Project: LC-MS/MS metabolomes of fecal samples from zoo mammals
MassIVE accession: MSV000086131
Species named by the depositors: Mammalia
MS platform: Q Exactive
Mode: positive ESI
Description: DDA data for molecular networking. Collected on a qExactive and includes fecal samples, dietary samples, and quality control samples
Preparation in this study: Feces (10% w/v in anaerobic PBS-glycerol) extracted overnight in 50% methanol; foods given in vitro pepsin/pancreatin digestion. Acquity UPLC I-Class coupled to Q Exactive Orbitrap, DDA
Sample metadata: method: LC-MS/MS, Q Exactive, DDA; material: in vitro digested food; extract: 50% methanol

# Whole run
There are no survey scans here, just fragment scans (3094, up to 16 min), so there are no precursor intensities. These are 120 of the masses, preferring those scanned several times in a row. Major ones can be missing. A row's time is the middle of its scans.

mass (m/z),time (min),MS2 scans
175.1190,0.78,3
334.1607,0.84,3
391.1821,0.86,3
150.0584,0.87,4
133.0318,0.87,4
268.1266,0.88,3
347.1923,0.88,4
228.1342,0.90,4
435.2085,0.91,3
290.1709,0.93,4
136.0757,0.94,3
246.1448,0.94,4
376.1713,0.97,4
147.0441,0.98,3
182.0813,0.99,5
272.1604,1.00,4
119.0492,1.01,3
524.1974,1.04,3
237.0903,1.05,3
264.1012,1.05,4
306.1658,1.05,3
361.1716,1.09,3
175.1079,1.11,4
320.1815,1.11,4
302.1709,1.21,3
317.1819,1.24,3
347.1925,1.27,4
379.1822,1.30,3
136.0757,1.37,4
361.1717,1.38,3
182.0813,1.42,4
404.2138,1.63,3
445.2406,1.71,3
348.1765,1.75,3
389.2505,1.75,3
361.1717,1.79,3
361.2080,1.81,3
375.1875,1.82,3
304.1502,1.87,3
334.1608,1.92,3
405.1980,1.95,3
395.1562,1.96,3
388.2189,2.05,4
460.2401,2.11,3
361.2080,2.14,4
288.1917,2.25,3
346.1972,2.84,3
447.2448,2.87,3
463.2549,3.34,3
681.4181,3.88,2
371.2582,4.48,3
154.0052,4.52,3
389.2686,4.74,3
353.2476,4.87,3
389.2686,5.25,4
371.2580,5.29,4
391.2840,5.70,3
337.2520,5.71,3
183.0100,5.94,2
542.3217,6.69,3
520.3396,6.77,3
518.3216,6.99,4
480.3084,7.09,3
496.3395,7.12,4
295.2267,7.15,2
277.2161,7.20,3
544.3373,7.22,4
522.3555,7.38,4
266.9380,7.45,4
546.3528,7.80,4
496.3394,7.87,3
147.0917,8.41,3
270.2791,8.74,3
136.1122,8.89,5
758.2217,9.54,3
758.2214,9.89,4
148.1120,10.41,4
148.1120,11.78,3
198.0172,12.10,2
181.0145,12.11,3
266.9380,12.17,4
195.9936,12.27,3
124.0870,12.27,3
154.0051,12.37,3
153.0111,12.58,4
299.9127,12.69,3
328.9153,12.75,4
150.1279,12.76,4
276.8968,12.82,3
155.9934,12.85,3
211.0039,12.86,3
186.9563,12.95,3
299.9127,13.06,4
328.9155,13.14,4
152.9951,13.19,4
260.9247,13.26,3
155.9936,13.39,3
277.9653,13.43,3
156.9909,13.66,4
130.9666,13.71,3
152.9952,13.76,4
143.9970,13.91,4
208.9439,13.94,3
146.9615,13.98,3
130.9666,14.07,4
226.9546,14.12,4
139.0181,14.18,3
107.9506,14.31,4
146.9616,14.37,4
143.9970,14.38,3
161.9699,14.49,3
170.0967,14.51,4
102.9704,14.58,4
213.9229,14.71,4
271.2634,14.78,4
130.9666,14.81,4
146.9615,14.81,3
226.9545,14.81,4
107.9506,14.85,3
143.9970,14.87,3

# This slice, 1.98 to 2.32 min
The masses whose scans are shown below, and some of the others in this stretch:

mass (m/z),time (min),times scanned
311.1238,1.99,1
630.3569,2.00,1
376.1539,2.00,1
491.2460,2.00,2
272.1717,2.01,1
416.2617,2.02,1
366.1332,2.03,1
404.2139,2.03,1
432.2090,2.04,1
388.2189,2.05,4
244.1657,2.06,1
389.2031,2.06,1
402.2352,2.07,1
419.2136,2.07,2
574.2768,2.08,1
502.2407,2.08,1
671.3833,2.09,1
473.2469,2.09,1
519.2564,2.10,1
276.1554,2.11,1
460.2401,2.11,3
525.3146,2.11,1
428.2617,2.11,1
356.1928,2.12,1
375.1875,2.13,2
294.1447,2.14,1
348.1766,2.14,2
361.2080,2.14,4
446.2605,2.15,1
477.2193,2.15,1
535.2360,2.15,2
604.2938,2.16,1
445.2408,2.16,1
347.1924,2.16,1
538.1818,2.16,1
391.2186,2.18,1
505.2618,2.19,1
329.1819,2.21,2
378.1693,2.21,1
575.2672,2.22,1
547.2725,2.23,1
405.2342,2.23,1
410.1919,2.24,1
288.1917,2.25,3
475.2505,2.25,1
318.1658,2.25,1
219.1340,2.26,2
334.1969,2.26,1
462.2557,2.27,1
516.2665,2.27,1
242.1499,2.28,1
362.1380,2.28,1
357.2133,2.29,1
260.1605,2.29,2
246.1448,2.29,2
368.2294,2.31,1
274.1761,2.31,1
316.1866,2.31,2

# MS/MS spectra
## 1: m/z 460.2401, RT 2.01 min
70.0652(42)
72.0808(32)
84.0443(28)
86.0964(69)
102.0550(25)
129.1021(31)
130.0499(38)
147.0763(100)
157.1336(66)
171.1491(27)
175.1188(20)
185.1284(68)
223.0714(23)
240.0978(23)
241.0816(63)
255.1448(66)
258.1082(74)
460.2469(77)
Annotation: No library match. Tentative formulas, best first: C19H34N5O8+ 0.72. The first would be C19H33N5O8 as [M+H]+. If C19H34N5O8+: fragments: 258.1082 C10H16N3O5+, 255.1448 C11H19N4O3+, 241.0816 C10H13N2O5+, 240.0978 C10H14N3O4+, 223.0714 C10H11N2O4+, 185.1284 C9H17N2O2+, 175.1188 C6H15N4O2+, 171.1491 C9H19N2O+, 157.1336 C8H17N2O+, 147.0763 C5H11N2O3+, 130.0499 C5H8NO3+, 129.1021 C6H13N2O+, 102.0550 C4H8NO2+, 86.0964 C5H12N+, 84.0443 C4H6NO+, 72.0808 C4H10N+, 70.0652 C4H8N+.

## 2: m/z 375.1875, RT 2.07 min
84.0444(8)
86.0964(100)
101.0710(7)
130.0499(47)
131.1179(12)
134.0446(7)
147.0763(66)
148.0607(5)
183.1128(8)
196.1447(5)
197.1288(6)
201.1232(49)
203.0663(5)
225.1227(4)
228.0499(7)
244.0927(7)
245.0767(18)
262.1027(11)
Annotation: [M+H]+ of C15H26N4O7; a weak lead is Leu-Asp-Gln, CC(C)CC(N)C(=O)NC(CC(=O)O)C(=O)NC(CCC(N)=O)C(=O)O or something close to it. Estimated probability 0.52. Likely class: Polypeptides.
Chance of each structure for C15H26N4O7 [M+H]+: 16% Leu-Asp-Gln, CC(C)CC(N)C(=O)NC(CC(=O)O)C(=O)NC(CCC(N)=O)C(=O)O; 84% other
Peak assignments: 84.0444: C4H6NO+; 86.0964: C5H12N+; 101.0710: C4H9N2O+; 130.0499: C5H8NO3+; 131.1179: C6H15N2O+; 134.0446: C4H8NO4+; 147.0763: C5H11N2O3+; 148.0607: C5H10NO4+; 183.1128: C9H15N2O2+; 196.1447: C10H18N3O+; 197.1288: C10H17N2O2+; 201.1232: C9H17N2O3+; 203.0663: C7H11N2O5+; 225.1227: C11H17N2O3+; 228.0499: C9H10NO6+; 244.0927: C9H14N3O5+; 245.0767: C9H13N2O6+; 262.1027: C9H16N3O6+

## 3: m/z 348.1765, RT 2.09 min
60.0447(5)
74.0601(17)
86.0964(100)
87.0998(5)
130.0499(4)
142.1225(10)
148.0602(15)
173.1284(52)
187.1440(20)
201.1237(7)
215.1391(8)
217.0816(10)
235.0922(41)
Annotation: Likely formula C14H25N3O7 ([M+H]+, ion C14H26N3O7+). Estimated probability 0.94. Likely class: Polypeptides.
Chance of each structure for C14H25N3O7 [M+H]+: 14% Leu-Ser-Glu, CC(C)CC(N)C(=O)NC(CO)C(=O)NC(CCC(=O)O)C(=O)O; 86% other
Peak assignments: 60.0447: C2H6NO+; 74.0601: C3H8NO+; 86.0964: C5H12N+; 130.0499: C5H8NO3+; 142.1225: C8H16NO+; 148.0602: C5H10NO4+; 173.1284: C8H17N2O2+; 187.1440: C9H19N2O2+; 201.1237: C9H17N2O3+; 215.1391: C10H19N2O3+; 217.0816: C8H13N2O5+; 235.0922: C8H15N2O6+

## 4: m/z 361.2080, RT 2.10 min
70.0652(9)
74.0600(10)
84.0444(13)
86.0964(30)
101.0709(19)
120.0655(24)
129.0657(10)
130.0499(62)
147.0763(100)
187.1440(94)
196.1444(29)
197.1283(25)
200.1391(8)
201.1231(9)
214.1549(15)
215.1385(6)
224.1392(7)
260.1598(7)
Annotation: Likely formula C15H28N4O6 ([M+H]+, ion C15H29N4O6+). Estimated probability 0.96. Likely class: Polypeptides.
Peak assignments: 70.0652: C4H8N+; 74.0600: C3H8NO+; 84.0444: C4H6NO+; 86.0964: C5H12N+; 101.0709: C4H9N2O+; 120.0655: C4H10NO3+; 129.0657: C5H9N2O2+; 130.0499: C5H8NO3+; 147.0763: C5H11N2O3+; 187.1440: C9H19N2O2+; 196.1444: C10H18N3O+; 197.1283: C10H17N2O2+; 200.1391: C9H18N3O2+; 201.1231: C9H17N2O3+; 214.1549: C10H20N3O2+; 215.1385: C10H19N2O3+; 224.1392: C11H18N3O2+; 260.1598: C11H22N3O4+

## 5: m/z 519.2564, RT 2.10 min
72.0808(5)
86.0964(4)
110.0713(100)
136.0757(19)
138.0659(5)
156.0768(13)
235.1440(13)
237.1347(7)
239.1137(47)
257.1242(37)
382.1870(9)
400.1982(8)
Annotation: Likely formula C24H34N6O7 ([M+H]+, ion C24H35N6O7+). Estimated probability 1.00. Likely class: Polypeptides.
Chance of each structure for C24H34N6O7 [M+H]+: 20% CC(C)C(NC(=O)C(N)Cc1ccc(O)cc1)C(=O)NC(Cc1cnc[nH]1)C(=O)NC(C(=O)O)C(C)O (in silico); 80% other
Peak assignments: 72.0808: C4H10N+; 86.0964: C5H12N+; 110.0713: C5H8N3+; 136.0757: C8H10NO+; 138.0659: C6H8N3O+; 156.0768: C6H10N3O2+; 235.1440: C13H19N2O2+; 237.1347: C11H17N4O2+; 239.1137: C10H15N4O3+; 257.1242: C10H17N4O4+; 400.1982: C20H26N5O4+

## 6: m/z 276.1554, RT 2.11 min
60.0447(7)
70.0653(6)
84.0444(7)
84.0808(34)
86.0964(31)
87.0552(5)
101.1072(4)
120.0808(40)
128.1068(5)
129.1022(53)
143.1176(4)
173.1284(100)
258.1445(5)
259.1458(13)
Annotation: Likely formula C11H21N3O5 ([M+H]+, ion C11H22N3O5+). A better scan would help confirm this. Estimated probability 0.93.
Chance of each structure for C11H21N3O5 [M+H]+: 37% Ser-Ala-Val, CC(NC(=O)C(N)CO)C(=O)NC(C(=O)O)C(C)C; 3% Ala-Ser-Val, CC(N)C(=O)NC(CO)C(=O)NC(C(=O)O)C(C)C; 60% other
Peak assignments: 60.0447: C2H6NO+; 70.0653: C4H8N+; 84.0444: C4H6NO+; 84.0808: C5H10N+; 86.0964: C5H12N+; 87.0552: C3H7N2O+; 101.1072: C5H13N2+; 120.0808: C8H10N+; 128.1068: C7H14NO+; 129.1022: C6H13N2O+; 143.1176: C7H15N2O+; 173.1284: C8H17N2O2+; 258.1445: C11H20N3O4+

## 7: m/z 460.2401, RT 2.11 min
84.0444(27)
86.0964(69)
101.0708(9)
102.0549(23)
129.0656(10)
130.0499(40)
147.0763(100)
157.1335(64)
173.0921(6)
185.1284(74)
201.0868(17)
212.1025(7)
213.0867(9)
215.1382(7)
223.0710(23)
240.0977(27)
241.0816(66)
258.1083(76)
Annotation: Likely formula C19H33N5O8 ([M+H]+, ion C19H34N5O8+). Estimated probability 0.99.
Peak assignments: 84.0444: C4H6NO+; 86.0964: C5H12N+; 101.0708: C4H9N2O+; 102.0549: C4H8NO2+; 129.0656: C5H9N2O2+; 130.0499: C5H8NO3+; 147.0763: C5H11N2O3+; 157.1335: C8H17N2O+; 173.0921: C7H13N2O3+; 185.1284: C9H17N2O2+; 201.0868: C8H13N2O4+; 212.1025: C9H14N3O3+; 213.0867: C9H13N2O4+; 215.1382: C10H19N2O3+; 223.0710: C10H11N2O4+; 240.0977: C10H14N3O4+; 241.0816: C10H13N2O5+; 258.1083: C10H16N3O5+

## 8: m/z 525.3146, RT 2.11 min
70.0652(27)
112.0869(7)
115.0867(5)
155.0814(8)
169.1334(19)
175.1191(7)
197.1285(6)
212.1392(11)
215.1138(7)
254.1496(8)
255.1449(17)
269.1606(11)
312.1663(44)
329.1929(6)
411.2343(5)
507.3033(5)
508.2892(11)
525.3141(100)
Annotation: Likely formula C23H40N8O6 ([M+H]+, ion C23H41N8O6+). Estimated probability 0.99. Likely class: Polypeptides.
Chance of each structure for C23H40N8O6 [M+H]+: 45% VPGPR Enterostatin, CC(C)C(N)C(=O)N1CCCC1C(=O)NCC(=O)N1CCCC1C(=O)NC(CCCN=C(N)N)C(=O)O; 9% CC(C)C(NC(=O)C1CCCN1)C(=O)NCC(=O)N1CCCC1C(=O)NC(CCCN=C(N)N)C(=O)O (in silico); 46% other
Peak assignments: 70.0652: C4H8N+; 112.0869: C5H10N3+; 115.0867: C5H11N2O+; 155.0814: C7H11N2O2+; 169.1334: C9H17N2O+; 175.1191: C6H15N4O2+; 197.1285: C10H17N2O2+; 212.1392: C10H18N3O2+; 215.1138: C8H15N4O3+; 254.1496: C12H20N3O3+; 255.1449: C11H19N4O3+; 269.1606: C12H21N4O3+; 312.1663: C13H22N5O4+; 329.1929: C13H25N6O4+; 411.2343: C18H31N6O5+; 507.3033: C23H39N8O5+; 525.3141: precursor

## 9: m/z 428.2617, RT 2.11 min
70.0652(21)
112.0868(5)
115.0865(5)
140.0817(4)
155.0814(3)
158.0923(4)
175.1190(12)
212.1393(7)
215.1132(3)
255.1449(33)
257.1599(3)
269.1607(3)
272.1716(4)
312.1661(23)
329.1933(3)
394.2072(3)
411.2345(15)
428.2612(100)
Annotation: Likely formula C18H33N7O5 ([M+H]+, ion C18H34N7O5+). Estimated probability 0.96. Likely class: Polypeptides.
Peak assignments: 70.0652: C4H8N+; 112.0868: C5H10N3+; 115.0865: C5H11N2O+; 140.0817: C6H10N3O+; 155.0814: C7H11N2O2+; 158.0923: C6H12N3O2+; 175.1190: C6H15N4O2+; 212.1393: C10H18N3O2+; 215.1132: C8H15N4O3+; 255.1449: C11H19N4O3+; 257.1599: C11H21N4O3+; 269.1607: C12H21N4O3+; 272.1716: C11H22N5O3+; 312.1661: C13H22N5O4+; 329.1933: C13H25N6O4+; 411.2345: C18H31N6O5+; 428.2612: precursor

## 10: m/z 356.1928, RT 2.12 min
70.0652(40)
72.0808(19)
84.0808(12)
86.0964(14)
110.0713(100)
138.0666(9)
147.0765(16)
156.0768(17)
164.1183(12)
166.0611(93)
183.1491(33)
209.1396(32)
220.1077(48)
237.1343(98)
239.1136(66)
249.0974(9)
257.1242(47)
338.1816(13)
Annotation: [M+H]+ of C15H25N5O5; a weak lead is CC(C)C(N)C(=O)NC(Cc1cnc[nH]1)C(=O)NC(C(=O)O)C(C)O or something close to it. Estimated probability 0.67. Likely class: Polypeptides.
Peak assignments: 70.0652: C4H8N+; 72.0808: C4H10N+; 84.0808: C5H10N+; 86.0964: C5H12N+; 110.0713: C5H8N3+; 138.0666: C6H8N3O+; 147.0765: C5H11N2O3+; 156.0768: C6H10N3O2+; 164.1183: C9H14N3+; 166.0611: C7H8N3O2+; 183.1491: C10H19N2O+; 209.1396: C10H17N4O+; 220.1077: C11H14N3O2+; 237.1343: C11H17N4O2+; 239.1136: C10H15N4O3+; 257.1242: C10H17N4O4+; 338.1816: C15H24N5O4+

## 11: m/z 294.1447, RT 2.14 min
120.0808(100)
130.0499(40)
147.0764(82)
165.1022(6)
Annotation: [M+H]+ of C14H19N3O4. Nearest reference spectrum Phe-Gln, NC(=O)CCC(NC(=O)C(N)Cc1ccccc1)C(=O)O; the fit is partial, so an isomer is as likely. Compound class: Carboxylic acids and derivatives.
Peak assignments: 120.0808: C8H10N+; 130.0499: C5H8NO3+; 147.0764: C5H11N2O3+; 165.1022: C9H13N2O+

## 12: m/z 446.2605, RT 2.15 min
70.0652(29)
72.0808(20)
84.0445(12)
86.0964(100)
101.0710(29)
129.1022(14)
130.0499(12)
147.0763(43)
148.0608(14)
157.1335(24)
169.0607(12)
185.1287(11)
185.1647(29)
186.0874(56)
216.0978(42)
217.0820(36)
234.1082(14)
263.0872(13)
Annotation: Likely formula C19H35N5O7 ([M+H]+, ion C19H36N5O7+). Estimated probability 0.70.
Peak assignments: 70.0652: C4H8N+; 72.0808: C4H10N+; 84.0445: C4H6NO+; 86.0964: C5H12N+; 101.0710: C4H9N2O+; 129.1022: C6H13N2O+; 130.0499: C5H8NO3+; 147.0763: C5H11N2O3+; 157.1335: C8H17N2O+; 169.0607: C7H9N2O3+; 185.1287: C9H17N2O2+; 185.1647: C10H21N2O+; 186.0874: C7H12N3O3+; 216.0978: C8H14N3O4+; 217.0820: C8H13N2O5+; 234.1082: C8H16N3O5+; 263.0872: C9H15N2O7+

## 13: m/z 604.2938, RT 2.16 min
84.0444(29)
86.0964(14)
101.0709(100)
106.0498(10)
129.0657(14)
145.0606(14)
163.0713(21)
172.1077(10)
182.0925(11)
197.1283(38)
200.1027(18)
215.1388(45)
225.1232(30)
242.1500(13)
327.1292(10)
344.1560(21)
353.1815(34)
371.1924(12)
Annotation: Best ion formula, uncertain: C24H42N7O11+. Estimated probability 0.52.
Peak assignments: 84.0444: C4H6NO+; 86.0964: C5H12N+; 101.0709: C4H9N2O+; 106.0498: C3H8NO3+; 129.0657: C5H9N2O2+; 145.0606: C5H9N2O3+; 163.0713: C5H11N2O4+; 172.1077: C7H14N3O2+; 182.0925: C8H12N3O2+; 197.1283: C10H17N2O2+; 200.1027: C8H14N3O3+; 215.1388: C10H19N2O3+; 225.1232: C11H17N2O3+; 242.1500: C11H20N3O3+; 371.1924: C16H27N4O6+

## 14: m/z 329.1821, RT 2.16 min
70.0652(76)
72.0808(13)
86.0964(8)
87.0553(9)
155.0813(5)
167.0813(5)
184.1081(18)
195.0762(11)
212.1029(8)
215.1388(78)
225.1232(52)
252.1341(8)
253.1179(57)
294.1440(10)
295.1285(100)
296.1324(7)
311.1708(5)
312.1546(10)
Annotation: The ion is C14H25N4O5+. Estimated probability 1.00.
Peak assignments: 70.0652: C4H8N+; 72.0808: C4H10N+; 86.0964: C5H12N+; 87.0553: C3H7N2O+; 155.0813: C7H11N2O2+; 167.0813: C8H11N2O2+; 184.1081: C8H14N3O2+; 195.0762: C9H11N2O3+; 212.1029: C9H14N3O3+; 215.1388: C10H19N2O3+; 225.1232: C11H17N2O3+; 252.1341: C12H18N3O3+; 253.1179: C12H17N2O4+; 294.1440: C14H20N3O4+; 311.1708: C14H23N4O4+; 312.1546: C14H22N3O5+

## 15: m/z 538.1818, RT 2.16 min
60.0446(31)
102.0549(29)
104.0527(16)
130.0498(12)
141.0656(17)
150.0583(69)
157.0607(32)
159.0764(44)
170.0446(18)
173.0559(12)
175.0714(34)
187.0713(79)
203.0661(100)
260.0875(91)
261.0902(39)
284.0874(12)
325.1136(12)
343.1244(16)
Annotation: Likely formula C19H31N5O11S ([M+H]+, ion C19H32N5O11S+). Estimated probability 0.99. Likely class: Polypeptides.
Chance of each structure for C19H31N5O11S [M+H]+: 19% CSCCC(NC(=O)C(CCC(=O)O)NC(=O)CNC(=O)C(CC(=O)O)NC(=O)C(N)CO)C(=O)O (in silico); 81% other
Peak assignments: 60.0446: C2H6NO+; 102.0549: C4H8NO2+; 104.0527: C4H10NS+; 130.0498: C5H8NO3+; 141.0656: C6H9N2O2+; 150.0583: C5H12NO2S+; 157.0607: C6H9N2O3+; 159.0764: C6H11N2O3+; 170.0446: C7H8NO4+; 173.0559: C6H9N2O4+; 175.0714: C6H11N2O4+; 187.0713: C7H11N2O4+; 203.0661: C7H11N2O5+; 260.0875: C9H14N3O6+; 284.0874: C11H14N3O6+

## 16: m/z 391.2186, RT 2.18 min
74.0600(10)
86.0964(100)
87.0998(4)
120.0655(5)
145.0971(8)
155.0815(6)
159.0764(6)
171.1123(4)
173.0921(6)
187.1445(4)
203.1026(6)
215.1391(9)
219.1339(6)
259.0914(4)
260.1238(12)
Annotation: Likely formula C16H30N4O7 ([M+H]+, ion C16H31N4O7+). Estimated probability 0.88.
Peak assignments: 74.0600: C3H8NO+; 86.0964: C5H12N+; 120.0655: C4H10NO3+; 145.0971: C6H13N2O2+; 155.0815: C7H11N2O2+; 159.0764: C6H11N2O3+; 171.1123: C8H15N2O2+; 173.0921: C7H13N2O3+; 187.1445: C9H19N2O2+; 203.1026: C8H15N2O4+; 215.1391: C10H19N2O3+; 219.1339: C9H19N2O4+; 260.1238: C10H18N3O5+

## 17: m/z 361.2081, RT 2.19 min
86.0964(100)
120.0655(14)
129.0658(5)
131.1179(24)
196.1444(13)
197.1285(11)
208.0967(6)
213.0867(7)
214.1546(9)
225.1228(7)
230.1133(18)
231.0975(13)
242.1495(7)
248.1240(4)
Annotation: Likely formula C15H28N4O6 ([M+H]+, ion C15H29N4O6+). Estimated probability 0.92.
Chance of each structure for C15H28N4O6 [M+H]+: 11% Gln-Leu-Thr, CC(C)CC(NC(=O)C(N)CCC(N)=O)C(=O)NC(C(=O)O)C(C)O; 8% Gln-Ile-Thr, CCC(C)C(NC(=O)C(N)CCC(N)=O)C(=O)NC(C(=O)O)C(C)O; 81% other
Peak assignments: 86.0964: C5H12N+; 120.0655: C4H10NO3+; 129.0658: C5H9N2O2+; 131.1179: C6H15N2O+; 196.1444: C10H18N3O+; 197.1285: C10H17N2O2+; 213.0867: C9H13N2O4+; 214.1546: C10H20N3O2+; 225.1228: C11H17N2O3+; 230.1133: C9H16N3O4+; 231.0975: C9H15N2O5+; 242.1495: C11H20N3O3+; 248.1240: C9H18N3O5+

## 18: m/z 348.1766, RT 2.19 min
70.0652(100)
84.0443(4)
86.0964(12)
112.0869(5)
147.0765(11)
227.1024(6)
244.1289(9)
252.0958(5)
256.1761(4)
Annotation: Likely formula C14H25N3O7 ([M+H]+, ion C14H26N3O7+). Estimated probability 0.92. Likely class: Polypeptides. A better scan would help confirm this.
Chance of each structure for C14H25N3O7 [M+H]+: 13% Leu-Ser-Glu, CC(C)CC(N)C(=O)NC(CO)C(=O)NC(CCC(=O)O)C(=O)O; 87% other
Peak assignments: 70.0652: C4H8N+; 84.0443: C4H6NO+; 86.0964: C5H12N+; 112.0869: C5H10N3+; 147.0765: C5H11N2O3+; 227.1024: C10H15N2O4+; 244.1289: C10H18N3O4+

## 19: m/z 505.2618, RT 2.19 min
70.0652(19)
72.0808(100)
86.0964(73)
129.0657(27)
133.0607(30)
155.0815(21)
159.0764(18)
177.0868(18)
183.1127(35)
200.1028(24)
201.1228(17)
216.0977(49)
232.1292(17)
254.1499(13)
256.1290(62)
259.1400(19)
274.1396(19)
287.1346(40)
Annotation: Best ion formula, uncertain: C20H37N6O9+. This ion alone may not settle the call. Estimated probability 0.86.
Peak assignments: 70.0652: C4H8N+; 72.0808: C4H10N+; 86.0964: C5H12N+; 129.0657: C5H9N2O2+; 133.0607: C4H9N2O3+; 155.0815: C7H11N2O2+; 159.0764: C6H11N2O3+; 177.0868: C6H13N2O4+; 183.1127: C9H15N2O2+; 200.1028: C8H14N3O3+; 201.1228: C9H17N2O3+; 216.0977: C8H14N3O4+; 232.1292: C9H18N3O4+; 254.1499: C12H20N3O3+; 256.1290: C11H18N3O4+; 259.1400: C10H19N4O4+; 274.1396: C11H20N3O5+; 287.1346: C11H19N4O5+

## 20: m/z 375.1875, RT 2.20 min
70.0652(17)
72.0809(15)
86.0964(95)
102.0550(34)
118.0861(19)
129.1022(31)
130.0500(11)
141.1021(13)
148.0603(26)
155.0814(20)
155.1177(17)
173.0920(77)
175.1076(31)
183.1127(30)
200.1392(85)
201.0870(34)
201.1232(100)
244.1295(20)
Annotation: Likely formula C15H26N4O7 ([M+H]+, ion C15H27N4O7+). Estimated probability 0.94.
Peak assignments: 70.0652: C4H8N+; 72.0809: C4H10N+; 86.0964: C5H12N+; 102.0550: C4H8NO2+; 118.0861: C5H12NO2+; 129.1022: C6H13N2O+; 130.0500: C5H8NO3+; 141.1021: C7H13N2O+; 148.0603: C5H10NO4+; 155.0814: C7H11N2O2+; 155.1177: C8H15N2O+; 173.0920: C7H13N2O3+; 175.1076: C7H15N2O3+; 183.1127: C9H15N2O2+; 200.1392: C9H18N3O2+; 201.0870: C8H13N2O4+; 201.1232: C9H17N2O3+; 244.1295: C10H18N3O4+

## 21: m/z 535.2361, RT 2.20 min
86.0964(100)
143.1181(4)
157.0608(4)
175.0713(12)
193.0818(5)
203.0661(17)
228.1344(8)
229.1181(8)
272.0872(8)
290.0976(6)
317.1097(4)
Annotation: Likely formula C20H34N6O11 ([M+H]+, ion C20H35N6O11+). Estimated probability 0.96.
Peak assignments: 86.0964: C5H12N+; 143.1181: C7H15N2O+; 157.0608: C6H9N2O3+; 175.0713: C6H11N2O4+; 193.0818: C6H13N2O5+; 203.0661: C7H11N2O5+; 228.1344: C10H18N3O3+; 229.1181: C10H17N2O4+; 272.0872: C10H14N3O6+; 290.0976: C10H16N3O7+; 317.1097: C11H17N4O7+

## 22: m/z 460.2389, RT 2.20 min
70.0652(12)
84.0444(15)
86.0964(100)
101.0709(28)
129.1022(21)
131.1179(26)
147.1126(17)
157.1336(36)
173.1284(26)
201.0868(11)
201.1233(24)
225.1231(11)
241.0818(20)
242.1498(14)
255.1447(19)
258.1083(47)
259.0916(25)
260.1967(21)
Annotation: Likely formula C19H33N5O8 ([M+H]+, ion C19H34N5O8+). A better scan would help confirm this. Estimated probability 0.80.
Peak assignments: 70.0652: C4H8N+; 84.0444: C4H6NO+; 86.0964: C5H12N+; 101.0709: C4H9N2O+; 129.1022: C6H13N2O+; 131.1179: C6H15N2O+; 147.1126: C6H15N2O2+; 157.1336: C8H17N2O+; 173.1284: C8H17N2O2+; 201.0868: C8H13N2O4+; 201.1233: C9H17N2O3+; 225.1231: C11H17N2O3+; 241.0818: C10H13N2O5+; 242.1498: C11H20N3O3+; 258.1083: C10H16N3O5+; 259.0916: C10H15N2O6+; 260.1967: C12H26N3O3+

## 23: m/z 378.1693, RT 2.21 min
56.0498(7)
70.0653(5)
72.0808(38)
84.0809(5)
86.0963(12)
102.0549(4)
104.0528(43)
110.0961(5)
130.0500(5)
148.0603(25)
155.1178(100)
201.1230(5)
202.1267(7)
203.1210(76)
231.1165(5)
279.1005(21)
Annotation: Likely formula C15H27N3O6S ([M+H]+, ion C15H28N3O6S+). Estimated probability 1.00.
Chance of each structure for C15H27N3O6S [M+H]+: 45% Val-Met-Glu, CSCCC(NC(=O)C(N)C(C)C)C(=O)NC(CCC(=O)O)C(=O)O; 3% Met-Val-Glu, CSCCC(N)C(=O)NC(C(=O)NC(CCC(=O)O)C(=O)O)C(C)C; 52% other
Peak assignments: 56.0498: C3H6N+; 70.0653: C4H8N+; 72.0808: C4H10N+; 84.0809: C5H10N+; 86.0963: C5H12N+; 102.0549: C4H8NO2+; 104.0528: C4H10NS+; 110.0961: C7H12N+; 130.0500: C5H8NO3+; 148.0603: C5H10NO4+; 155.1178: C8H15N2O+; 201.1230: C9H17N2O3+; 202.1267: C10H20NOS+; 203.1210: C9H19N2OS+; 231.1165: C10H19N2O2S+; 279.1005: C10H19N2O5S+

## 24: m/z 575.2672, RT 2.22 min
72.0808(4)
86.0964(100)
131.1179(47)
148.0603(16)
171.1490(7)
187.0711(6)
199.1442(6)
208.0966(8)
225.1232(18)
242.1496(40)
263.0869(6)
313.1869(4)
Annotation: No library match. Tentative formulas, best first: C23H39N6O11+ 0.18. By mass alone: 171.1490 C9H19N2O+, 148.0603 C5H10NO4+, 131.1179 C6H15N2O+, 86.0964 C5H12N+.

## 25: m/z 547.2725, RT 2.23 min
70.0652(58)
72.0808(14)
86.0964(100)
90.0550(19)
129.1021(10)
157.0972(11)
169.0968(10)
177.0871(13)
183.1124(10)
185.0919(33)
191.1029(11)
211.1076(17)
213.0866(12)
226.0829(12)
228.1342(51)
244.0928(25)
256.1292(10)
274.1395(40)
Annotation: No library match. Tentative formulas, best first: C22H39N6O10+ 0.15. By mass alone: 169.0968 C8H13N2O2+, 157.0972 C7H13N2O2+, 129.1021 C6H13N2O+, 90.0550 C3H8NO2+, 86.0964 C5H12N+, 72.0808 C4H10N+, 70.0652 C4H8N+.

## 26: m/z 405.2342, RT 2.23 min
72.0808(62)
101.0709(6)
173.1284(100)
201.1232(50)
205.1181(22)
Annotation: Likely formula C17H32N4O7 ([M+H]+, ion C17H33N4O7+). Estimated probability 0.94. Likely class: Polypeptides.
Chance of each structure for C17H32N4O7 [M+H]+: 11% CC(C)CC(NC(=O)C(N)CO)C(=O)NC(C(=O)NC(CO)C(=O)O)C(C)C (in silico); 89% other
Peak assignments: 72.0808: C4H10N+; 101.0709: C4H9N2O+; 173.1284: C8H17N2O2+; 201.1232: C9H17N2O3+; 205.1181: C8H17N2O4+

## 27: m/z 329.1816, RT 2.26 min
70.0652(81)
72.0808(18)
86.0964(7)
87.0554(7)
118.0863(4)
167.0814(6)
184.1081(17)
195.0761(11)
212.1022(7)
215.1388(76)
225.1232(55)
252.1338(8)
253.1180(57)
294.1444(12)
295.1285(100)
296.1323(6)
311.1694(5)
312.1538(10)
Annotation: The ion is C14H25N4O5+. Estimated probability 1.00.
Peak assignments: 70.0652: C4H8N+; 72.0808: C4H10N+; 86.0964: C5H12N+; 87.0554: C3H7N2O+; 118.0863: C5H12NO2+; 167.0814: C8H11N2O2+; 184.1081: C8H14N3O2+; 195.0761: C9H11N2O3+; 212.1022: C9H14N3O3+; 215.1388: C10H19N2O3+; 225.1232: C11H17N2O3+; 252.1338: C12H18N3O3+; 253.1180: C12H17N2O4+; 294.1444: C14H20N3O4+

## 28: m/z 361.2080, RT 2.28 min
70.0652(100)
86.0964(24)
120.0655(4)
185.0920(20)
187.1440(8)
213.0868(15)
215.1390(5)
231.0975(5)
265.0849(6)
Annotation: Best ion formula, uncertain: C15H29N4O6+. Estimated probability 0.84.
Chance of each structure for C15H25N3O6 [M+NH4]+: 23% Pro-Asp-Ile, CCC(C)C(NC(=O)C(CC(=O)O)NC(=O)C1CCCN1)C(=O)O; 3% Asp-Pro-Ile, CCC(C)C(NC(=O)C1CCCN1C(=O)C(N)CC(=O)O)C(=O)O; 74% other
Peak assignments: 70.0652: C4H8N+; 86.0964: C5H12N+; 120.0655: C4H10NO3+; 185.0920: C8H13N2O3+; 187.1440: C9H19N2O2+; 213.0868: C9H13N2O4+; 215.1390: C10H19N2O3+; 231.0975: C9H15N2O5+

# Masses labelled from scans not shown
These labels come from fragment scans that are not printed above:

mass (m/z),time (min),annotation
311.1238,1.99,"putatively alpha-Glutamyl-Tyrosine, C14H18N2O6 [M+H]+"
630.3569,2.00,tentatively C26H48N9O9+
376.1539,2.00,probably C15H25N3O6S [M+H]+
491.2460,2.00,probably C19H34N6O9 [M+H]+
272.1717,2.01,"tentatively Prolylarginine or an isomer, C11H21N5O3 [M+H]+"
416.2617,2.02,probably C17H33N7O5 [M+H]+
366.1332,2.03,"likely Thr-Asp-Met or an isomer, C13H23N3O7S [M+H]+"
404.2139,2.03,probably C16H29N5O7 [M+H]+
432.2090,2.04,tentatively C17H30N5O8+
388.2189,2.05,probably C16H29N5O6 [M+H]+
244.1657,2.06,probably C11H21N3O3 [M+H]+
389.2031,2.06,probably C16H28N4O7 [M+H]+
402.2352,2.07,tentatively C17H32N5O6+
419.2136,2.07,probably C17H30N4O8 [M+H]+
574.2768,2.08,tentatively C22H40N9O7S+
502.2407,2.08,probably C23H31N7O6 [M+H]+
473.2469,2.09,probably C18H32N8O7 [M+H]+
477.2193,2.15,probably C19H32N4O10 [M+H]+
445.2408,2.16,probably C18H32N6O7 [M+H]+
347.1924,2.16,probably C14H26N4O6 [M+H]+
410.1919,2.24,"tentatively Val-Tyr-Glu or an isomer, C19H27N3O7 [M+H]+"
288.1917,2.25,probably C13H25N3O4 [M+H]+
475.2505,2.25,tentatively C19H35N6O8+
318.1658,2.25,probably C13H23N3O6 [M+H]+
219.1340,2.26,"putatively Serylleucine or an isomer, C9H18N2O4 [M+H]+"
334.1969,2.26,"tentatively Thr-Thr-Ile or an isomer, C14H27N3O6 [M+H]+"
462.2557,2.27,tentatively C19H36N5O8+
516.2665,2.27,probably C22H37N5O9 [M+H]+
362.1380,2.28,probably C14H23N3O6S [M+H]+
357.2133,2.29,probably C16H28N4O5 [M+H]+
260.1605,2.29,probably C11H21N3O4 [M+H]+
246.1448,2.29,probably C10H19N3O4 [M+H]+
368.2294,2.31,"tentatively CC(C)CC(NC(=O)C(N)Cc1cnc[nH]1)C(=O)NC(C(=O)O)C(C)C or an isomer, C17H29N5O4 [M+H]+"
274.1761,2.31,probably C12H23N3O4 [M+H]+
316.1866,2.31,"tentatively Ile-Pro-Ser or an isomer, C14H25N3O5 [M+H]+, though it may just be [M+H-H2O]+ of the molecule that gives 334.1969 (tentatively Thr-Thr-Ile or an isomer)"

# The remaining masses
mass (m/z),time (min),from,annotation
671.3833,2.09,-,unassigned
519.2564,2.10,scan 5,probably C24H34N6O7 [M+H]+
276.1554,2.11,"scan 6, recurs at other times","probably C11H21N3O5 [M+H]+ (perhaps background, or a peak's tail)"
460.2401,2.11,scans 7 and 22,probably C19H33N5O8 [M+H]+
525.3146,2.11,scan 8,probably C23H40N8O6 [M+H]+
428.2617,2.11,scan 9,probably C18H33N7O5 [M+H]+
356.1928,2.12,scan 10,"tentatively CC(C)C(N)C(=O)NC(Cc1cnc[nH]1)C(=O)NC(C(=O)O)C(C)O or an isomer, C15H25N5O5 [M+H]+"
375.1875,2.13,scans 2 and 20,"tentatively Leu-Asp-Gln or an isomer, C15H26N4O7 [M+H]+"
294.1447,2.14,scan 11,"tentatively Phe-Gln or an isomer, C14H19N3O4 [M+H]+"
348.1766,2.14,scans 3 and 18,probably C14H25N3O7 [M+H]+
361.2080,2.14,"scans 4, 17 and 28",probably C15H28N4O6 [M+H]+
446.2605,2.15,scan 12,probably C19H35N5O7 [M+H]+
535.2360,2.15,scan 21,probably C20H34N6O11 [M+H]+
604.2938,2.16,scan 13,tentatively C24H42N7O11+
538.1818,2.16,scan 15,probably C19H31N5O11S [M+H]+
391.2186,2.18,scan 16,probably C16H30N4O7 [M+H]+
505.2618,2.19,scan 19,tentatively C20H37N6O9+
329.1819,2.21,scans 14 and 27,C14H25N4O5+
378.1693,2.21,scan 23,probably C15H27N3O6S [M+H]+
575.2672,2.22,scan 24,unassigned
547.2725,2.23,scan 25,unassigned
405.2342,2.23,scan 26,probably C17H32N4O7 [M+H]+
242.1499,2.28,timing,probably [M+H-H2O]+ of the molecule that gives 260.1605 (C11H21N3O4)

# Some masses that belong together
- At 2.29 min, 2 masses probably come from one molecule, C11H21N3O4: 260.1605 [M+H]+ and 242.1499 [M+H-H2O]+.